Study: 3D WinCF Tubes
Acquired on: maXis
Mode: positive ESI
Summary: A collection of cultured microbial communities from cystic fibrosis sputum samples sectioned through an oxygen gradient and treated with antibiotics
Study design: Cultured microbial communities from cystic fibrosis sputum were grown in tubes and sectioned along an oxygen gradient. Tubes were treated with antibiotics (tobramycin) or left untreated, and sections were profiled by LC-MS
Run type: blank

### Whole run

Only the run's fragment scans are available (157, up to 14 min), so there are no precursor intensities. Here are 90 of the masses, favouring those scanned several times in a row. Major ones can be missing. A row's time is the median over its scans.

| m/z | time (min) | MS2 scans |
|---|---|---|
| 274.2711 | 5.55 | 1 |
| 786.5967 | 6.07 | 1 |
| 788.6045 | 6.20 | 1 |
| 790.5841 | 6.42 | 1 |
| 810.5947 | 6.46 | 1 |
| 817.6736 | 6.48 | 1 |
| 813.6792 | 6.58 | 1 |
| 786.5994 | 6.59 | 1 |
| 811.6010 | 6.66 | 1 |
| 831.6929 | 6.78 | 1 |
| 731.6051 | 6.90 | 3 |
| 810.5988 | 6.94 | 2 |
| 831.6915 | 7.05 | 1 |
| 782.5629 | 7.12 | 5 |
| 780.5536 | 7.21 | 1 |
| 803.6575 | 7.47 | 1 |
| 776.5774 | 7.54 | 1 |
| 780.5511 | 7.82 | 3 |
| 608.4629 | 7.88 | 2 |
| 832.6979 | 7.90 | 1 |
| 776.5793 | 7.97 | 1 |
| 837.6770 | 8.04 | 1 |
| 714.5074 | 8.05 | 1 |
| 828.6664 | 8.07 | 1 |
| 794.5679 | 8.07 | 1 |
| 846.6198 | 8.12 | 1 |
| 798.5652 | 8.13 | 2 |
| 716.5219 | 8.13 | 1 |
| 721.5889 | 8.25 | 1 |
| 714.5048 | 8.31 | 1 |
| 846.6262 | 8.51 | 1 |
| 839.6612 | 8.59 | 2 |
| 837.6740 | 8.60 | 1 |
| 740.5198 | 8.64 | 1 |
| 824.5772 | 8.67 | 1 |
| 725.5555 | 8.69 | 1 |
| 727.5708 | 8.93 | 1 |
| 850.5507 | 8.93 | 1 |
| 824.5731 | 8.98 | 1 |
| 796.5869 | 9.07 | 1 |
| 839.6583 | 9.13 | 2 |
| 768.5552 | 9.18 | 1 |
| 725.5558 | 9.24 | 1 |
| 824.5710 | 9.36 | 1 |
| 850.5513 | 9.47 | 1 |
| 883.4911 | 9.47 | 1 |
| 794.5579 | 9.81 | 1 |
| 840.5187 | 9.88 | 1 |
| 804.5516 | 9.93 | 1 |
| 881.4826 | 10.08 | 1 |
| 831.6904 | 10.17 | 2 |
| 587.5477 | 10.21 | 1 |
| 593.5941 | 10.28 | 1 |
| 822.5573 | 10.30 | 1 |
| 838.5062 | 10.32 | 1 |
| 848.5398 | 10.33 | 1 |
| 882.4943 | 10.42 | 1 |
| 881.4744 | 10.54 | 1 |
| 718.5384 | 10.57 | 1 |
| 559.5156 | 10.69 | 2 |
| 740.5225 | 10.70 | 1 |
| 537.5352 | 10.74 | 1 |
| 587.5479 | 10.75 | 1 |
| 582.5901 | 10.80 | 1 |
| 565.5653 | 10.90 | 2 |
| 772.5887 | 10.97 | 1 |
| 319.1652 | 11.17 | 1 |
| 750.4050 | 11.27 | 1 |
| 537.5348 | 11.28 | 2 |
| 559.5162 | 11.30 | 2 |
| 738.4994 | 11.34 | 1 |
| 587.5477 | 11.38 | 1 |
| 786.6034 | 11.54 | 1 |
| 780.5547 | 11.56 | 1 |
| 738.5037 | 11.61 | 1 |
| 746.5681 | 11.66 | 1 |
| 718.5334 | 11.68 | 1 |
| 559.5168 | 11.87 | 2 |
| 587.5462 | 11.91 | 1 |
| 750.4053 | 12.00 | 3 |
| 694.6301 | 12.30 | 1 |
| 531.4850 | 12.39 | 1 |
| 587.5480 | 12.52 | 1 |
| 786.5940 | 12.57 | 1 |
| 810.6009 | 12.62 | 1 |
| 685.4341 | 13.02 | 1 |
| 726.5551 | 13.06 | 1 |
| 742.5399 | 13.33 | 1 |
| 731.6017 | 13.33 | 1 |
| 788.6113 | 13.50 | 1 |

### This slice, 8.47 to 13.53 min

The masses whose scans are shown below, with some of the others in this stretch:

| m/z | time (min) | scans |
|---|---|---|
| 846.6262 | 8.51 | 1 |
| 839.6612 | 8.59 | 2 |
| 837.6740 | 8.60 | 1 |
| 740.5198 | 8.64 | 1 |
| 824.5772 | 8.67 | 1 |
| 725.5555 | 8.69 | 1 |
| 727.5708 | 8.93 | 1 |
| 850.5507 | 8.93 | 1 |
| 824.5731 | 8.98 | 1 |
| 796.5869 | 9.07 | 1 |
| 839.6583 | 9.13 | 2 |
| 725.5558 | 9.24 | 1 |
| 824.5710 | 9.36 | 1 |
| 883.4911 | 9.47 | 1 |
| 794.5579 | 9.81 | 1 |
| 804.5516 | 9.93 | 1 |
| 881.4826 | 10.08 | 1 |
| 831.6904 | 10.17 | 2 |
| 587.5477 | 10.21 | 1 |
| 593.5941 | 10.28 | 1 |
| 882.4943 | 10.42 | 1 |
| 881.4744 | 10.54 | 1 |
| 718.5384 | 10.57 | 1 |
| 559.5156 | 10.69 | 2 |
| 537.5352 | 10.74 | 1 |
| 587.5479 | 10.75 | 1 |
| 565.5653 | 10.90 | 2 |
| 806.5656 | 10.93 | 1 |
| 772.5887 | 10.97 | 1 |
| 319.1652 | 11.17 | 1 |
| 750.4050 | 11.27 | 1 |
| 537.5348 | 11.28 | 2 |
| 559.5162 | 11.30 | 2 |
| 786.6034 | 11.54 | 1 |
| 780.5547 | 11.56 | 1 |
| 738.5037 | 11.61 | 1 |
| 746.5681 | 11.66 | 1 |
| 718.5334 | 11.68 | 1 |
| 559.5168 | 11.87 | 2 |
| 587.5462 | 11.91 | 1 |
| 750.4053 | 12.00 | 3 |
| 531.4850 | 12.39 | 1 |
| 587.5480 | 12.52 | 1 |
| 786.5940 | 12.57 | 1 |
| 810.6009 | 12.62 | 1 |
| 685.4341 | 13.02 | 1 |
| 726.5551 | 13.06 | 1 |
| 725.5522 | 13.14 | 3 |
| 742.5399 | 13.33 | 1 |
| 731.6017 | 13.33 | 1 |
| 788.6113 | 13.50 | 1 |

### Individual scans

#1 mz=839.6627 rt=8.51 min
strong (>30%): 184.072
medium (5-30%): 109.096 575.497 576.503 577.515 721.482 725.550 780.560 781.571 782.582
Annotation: Best ion formula, uncertain: C48H92N2O7P+. A better scan would help confirm this.

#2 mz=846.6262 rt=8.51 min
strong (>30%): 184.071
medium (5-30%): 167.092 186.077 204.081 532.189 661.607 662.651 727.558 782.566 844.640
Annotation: Best ion formula, uncertain: C46H89NO10P+. A better scan would help confirm this. Estimated probability 0.77.
Peaks:
204.081: C15H10N+
727.558: C42H80O7P+
782.566: C44H81NO8P+

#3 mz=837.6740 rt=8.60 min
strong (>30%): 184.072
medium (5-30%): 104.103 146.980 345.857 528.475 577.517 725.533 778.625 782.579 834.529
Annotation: Best ion formula, uncertain: C49H92N2O6P+. The selected precursor is its M+2 isotope peak. Estimated probability 0.50.

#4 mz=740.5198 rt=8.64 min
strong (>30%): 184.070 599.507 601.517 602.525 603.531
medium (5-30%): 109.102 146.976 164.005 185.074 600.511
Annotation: Best ion formula, uncertain: C41H75NO8P+.

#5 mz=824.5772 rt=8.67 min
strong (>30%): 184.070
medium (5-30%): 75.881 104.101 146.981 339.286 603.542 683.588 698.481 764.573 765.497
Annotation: Best ion formula, uncertain: C46H83NO9P+.

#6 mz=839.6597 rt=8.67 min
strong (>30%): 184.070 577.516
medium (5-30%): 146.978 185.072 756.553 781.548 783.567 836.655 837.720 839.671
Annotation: Best ion formula, uncertain: C48H92N2O7P+. A better scan would help confirm this.

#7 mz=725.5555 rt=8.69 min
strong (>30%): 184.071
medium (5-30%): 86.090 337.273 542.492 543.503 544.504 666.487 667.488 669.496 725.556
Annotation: Best ion formula, uncertain: C41H78N2O6P+. A better scan would help confirm this.

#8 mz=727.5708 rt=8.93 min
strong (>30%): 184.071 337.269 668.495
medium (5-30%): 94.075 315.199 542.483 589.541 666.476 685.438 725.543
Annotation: A weak lead: SM 36:3;O2, C41H79N2O6P, [M+H]+. A better scan would help confirm this. Estimated probability 0.58.
Peaks:
668.495: C38H71NO6P+

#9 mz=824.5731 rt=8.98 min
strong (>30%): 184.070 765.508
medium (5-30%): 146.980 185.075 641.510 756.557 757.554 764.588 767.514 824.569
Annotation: Best ion formula, uncertain: C46H83NO9P+. A better scan would help confirm this.

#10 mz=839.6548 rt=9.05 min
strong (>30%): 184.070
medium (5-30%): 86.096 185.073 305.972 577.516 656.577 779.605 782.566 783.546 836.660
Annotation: Best ion formula, uncertain: C48H92N2O7P+. A better scan would help confirm this.

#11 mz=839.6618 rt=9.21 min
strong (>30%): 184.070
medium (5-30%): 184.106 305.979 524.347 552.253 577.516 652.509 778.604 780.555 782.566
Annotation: Best ion formula, uncertain: C48H92N2O7P+.

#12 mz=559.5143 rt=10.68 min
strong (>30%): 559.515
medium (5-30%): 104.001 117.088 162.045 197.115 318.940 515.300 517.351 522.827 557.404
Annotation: Ion formula C34H68N2NaO2+; adduct and structure open. This ion alone may not settle the call.

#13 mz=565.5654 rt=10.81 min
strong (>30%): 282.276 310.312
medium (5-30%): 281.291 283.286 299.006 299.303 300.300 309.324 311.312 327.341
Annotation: Tentatively N-[2-(hexadecanoylamino)ethyl]octadecanamide, CCCCCCCCCCCCCCCCCC(=O)NCCNC(=O)CCCCCCCCCCCCCCC or a related isomer (C36H72N2O2, [M+H]+). A better scan would help confirm this. Estimated probability 0.69.
Peaks:
282.276: C18H36NO+
299.303: C18H39N2O+
309.324: C20H41N2+
310.312: C20H40NO+

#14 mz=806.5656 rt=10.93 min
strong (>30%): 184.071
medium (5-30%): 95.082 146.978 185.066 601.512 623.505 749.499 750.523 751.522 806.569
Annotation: Best ion formula, uncertain: C46H81NO8P+. Estimated probability 0.74.
Peaks:
623.505: C41H67O4+
751.522: C43H76O8P+
806.569: C46H81NO8P+ (precursor)

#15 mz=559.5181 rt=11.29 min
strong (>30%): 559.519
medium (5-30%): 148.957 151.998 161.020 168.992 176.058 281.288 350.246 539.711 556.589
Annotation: Ion formula C34H68N2NaO2+; adduct and structure open. This ion alone may not settle the call.

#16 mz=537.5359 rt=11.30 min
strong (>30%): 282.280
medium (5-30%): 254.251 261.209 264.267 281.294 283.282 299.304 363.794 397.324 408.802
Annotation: Best ion formula, uncertain: C34H69N2O2+. Estimated probability 0.59.
Chance of each structure for C34H68N2O2 [M+H]+:
N-[2-(hexadecanoylamino)ethyl]hexadecanamide, CCCCCCCCCCCCCCCC(=O)NCCNC(=O)CCCCCCCCCCCCCCC: 29%
none of these: 71%
Peaks:
264.267: C18H34N+
281.294: C18H37N2+
282.280: C18H36NO+
299.304: C18H39N2O+

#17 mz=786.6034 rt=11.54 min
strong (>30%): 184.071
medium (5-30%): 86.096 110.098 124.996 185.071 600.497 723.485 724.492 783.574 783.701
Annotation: Ion formula C44H85NO8P+; adduct and structure open. Estimated probability 0.95.
Peaks:
86.096: C5H12N+

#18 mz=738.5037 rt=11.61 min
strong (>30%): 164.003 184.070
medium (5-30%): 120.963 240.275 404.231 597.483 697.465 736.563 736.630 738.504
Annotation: Best ion formula, uncertain: C39H74NNaO8P+.

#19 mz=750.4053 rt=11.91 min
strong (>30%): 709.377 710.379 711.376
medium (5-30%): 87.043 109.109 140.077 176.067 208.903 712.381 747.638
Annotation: No annotation.

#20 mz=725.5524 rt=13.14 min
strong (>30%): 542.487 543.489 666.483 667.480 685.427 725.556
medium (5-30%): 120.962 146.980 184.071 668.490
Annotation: Best ion formula, uncertain: C39H79N2NaO6P+.

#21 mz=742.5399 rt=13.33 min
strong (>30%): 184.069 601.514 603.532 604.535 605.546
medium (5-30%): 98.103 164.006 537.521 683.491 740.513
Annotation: Ion formula C41H77NO8P+; adduct and structure open. Estimated probability 0.97.
Peaks:
537.521: C35H69O3+
601.514: C39H69O4+
603.532: C39H71O4+
605.546: C39H73O4+

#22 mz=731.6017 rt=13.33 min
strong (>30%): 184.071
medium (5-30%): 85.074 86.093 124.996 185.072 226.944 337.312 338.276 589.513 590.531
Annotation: [M+H]+ of SM 36:1;O2, C41H83N2O6P (rule-based lipid annotation).
Peaks:
85.074: C4H9N2+
337.312: C22H41O2+

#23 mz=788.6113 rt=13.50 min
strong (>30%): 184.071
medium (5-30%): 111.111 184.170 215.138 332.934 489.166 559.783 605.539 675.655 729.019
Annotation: phosphatidylcholine; PC 36:1; C44H86NO8P; [M+H]+. Sum composition; the individual chains are not resolved.
Peaks:
184.170: C11H22NO+

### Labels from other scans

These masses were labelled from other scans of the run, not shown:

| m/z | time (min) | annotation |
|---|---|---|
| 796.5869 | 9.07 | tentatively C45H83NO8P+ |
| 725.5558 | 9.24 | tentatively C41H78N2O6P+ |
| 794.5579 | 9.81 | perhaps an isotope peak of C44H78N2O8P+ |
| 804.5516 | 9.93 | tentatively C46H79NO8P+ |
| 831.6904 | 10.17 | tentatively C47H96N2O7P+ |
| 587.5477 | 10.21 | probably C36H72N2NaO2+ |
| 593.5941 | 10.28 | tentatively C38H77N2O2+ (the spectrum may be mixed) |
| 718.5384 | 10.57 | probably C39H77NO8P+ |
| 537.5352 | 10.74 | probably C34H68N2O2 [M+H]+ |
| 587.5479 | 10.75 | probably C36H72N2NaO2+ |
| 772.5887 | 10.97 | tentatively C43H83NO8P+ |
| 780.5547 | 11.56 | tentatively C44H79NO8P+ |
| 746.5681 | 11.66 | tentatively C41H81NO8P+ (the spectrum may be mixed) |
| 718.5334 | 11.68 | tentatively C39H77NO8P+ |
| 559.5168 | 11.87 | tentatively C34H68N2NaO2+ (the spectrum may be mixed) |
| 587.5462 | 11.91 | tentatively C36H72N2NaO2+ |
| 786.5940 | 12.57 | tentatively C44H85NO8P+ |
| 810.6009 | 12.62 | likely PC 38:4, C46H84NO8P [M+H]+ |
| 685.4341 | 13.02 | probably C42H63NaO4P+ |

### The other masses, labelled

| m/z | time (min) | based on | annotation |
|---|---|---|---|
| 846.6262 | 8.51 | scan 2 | tentatively C46H89NO10P+ |
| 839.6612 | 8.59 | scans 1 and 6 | tentatively C48H92N2O7P+ |
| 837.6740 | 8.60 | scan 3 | perhaps an isotope peak of C49H92N2O6P+ |
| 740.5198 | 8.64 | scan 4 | tentatively C41H75NO8P+ |
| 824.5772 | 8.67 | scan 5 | tentatively C46H83NO9P+ |
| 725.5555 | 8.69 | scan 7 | tentatively C41H78N2O6P+ |
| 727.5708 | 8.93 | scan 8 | tentatively SM 36:3;O2, C41H79N2O6P [M+H]+ |
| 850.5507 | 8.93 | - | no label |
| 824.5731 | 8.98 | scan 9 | tentatively C46H83NO9P+ |
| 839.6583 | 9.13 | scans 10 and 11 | tentatively C48H92N2O7P+ |
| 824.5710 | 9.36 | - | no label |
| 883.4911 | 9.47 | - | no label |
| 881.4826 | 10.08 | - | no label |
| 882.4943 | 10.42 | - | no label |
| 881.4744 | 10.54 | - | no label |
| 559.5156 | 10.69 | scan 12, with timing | probably [M+Na]+ of the molecule that gives 537.5352 (C34H68N2O2) |
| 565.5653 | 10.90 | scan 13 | tentatively N-[2-(hexadecanoylamino)ethyl]octadecanamide or an isomer, C36H72N2O2 [M+H]+, usually a lab contaminant |
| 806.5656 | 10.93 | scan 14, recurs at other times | tentatively C46H81NO8P+ (perhaps background, or a peak's tail) |
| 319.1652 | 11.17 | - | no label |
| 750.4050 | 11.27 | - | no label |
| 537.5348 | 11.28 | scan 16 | tentatively C34H69N2O2+ |
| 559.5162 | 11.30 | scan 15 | probably C34H68N2NaO2+ |
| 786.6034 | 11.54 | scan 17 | C44H85NO8P+ |
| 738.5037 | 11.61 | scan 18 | tentatively C39H74NNaO8P+ |
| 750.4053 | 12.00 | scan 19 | no label |
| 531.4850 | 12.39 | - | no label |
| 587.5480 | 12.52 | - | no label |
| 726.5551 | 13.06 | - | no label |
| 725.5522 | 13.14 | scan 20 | tentatively C39H79N2NaO6P+ |
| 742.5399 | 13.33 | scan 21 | C41H77NO8P+ |
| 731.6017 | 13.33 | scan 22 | SM 36:1;O2, C41H83N2O6P [M+H]+ |
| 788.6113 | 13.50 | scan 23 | PC 36:1, C44H86NO8P [M+H]+ |

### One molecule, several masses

- At 10.74 min, 2 masses probably come from one molecule, C34H68N2O2: 537.5352 [M+H]+ and 559.5156 [M+Na]+.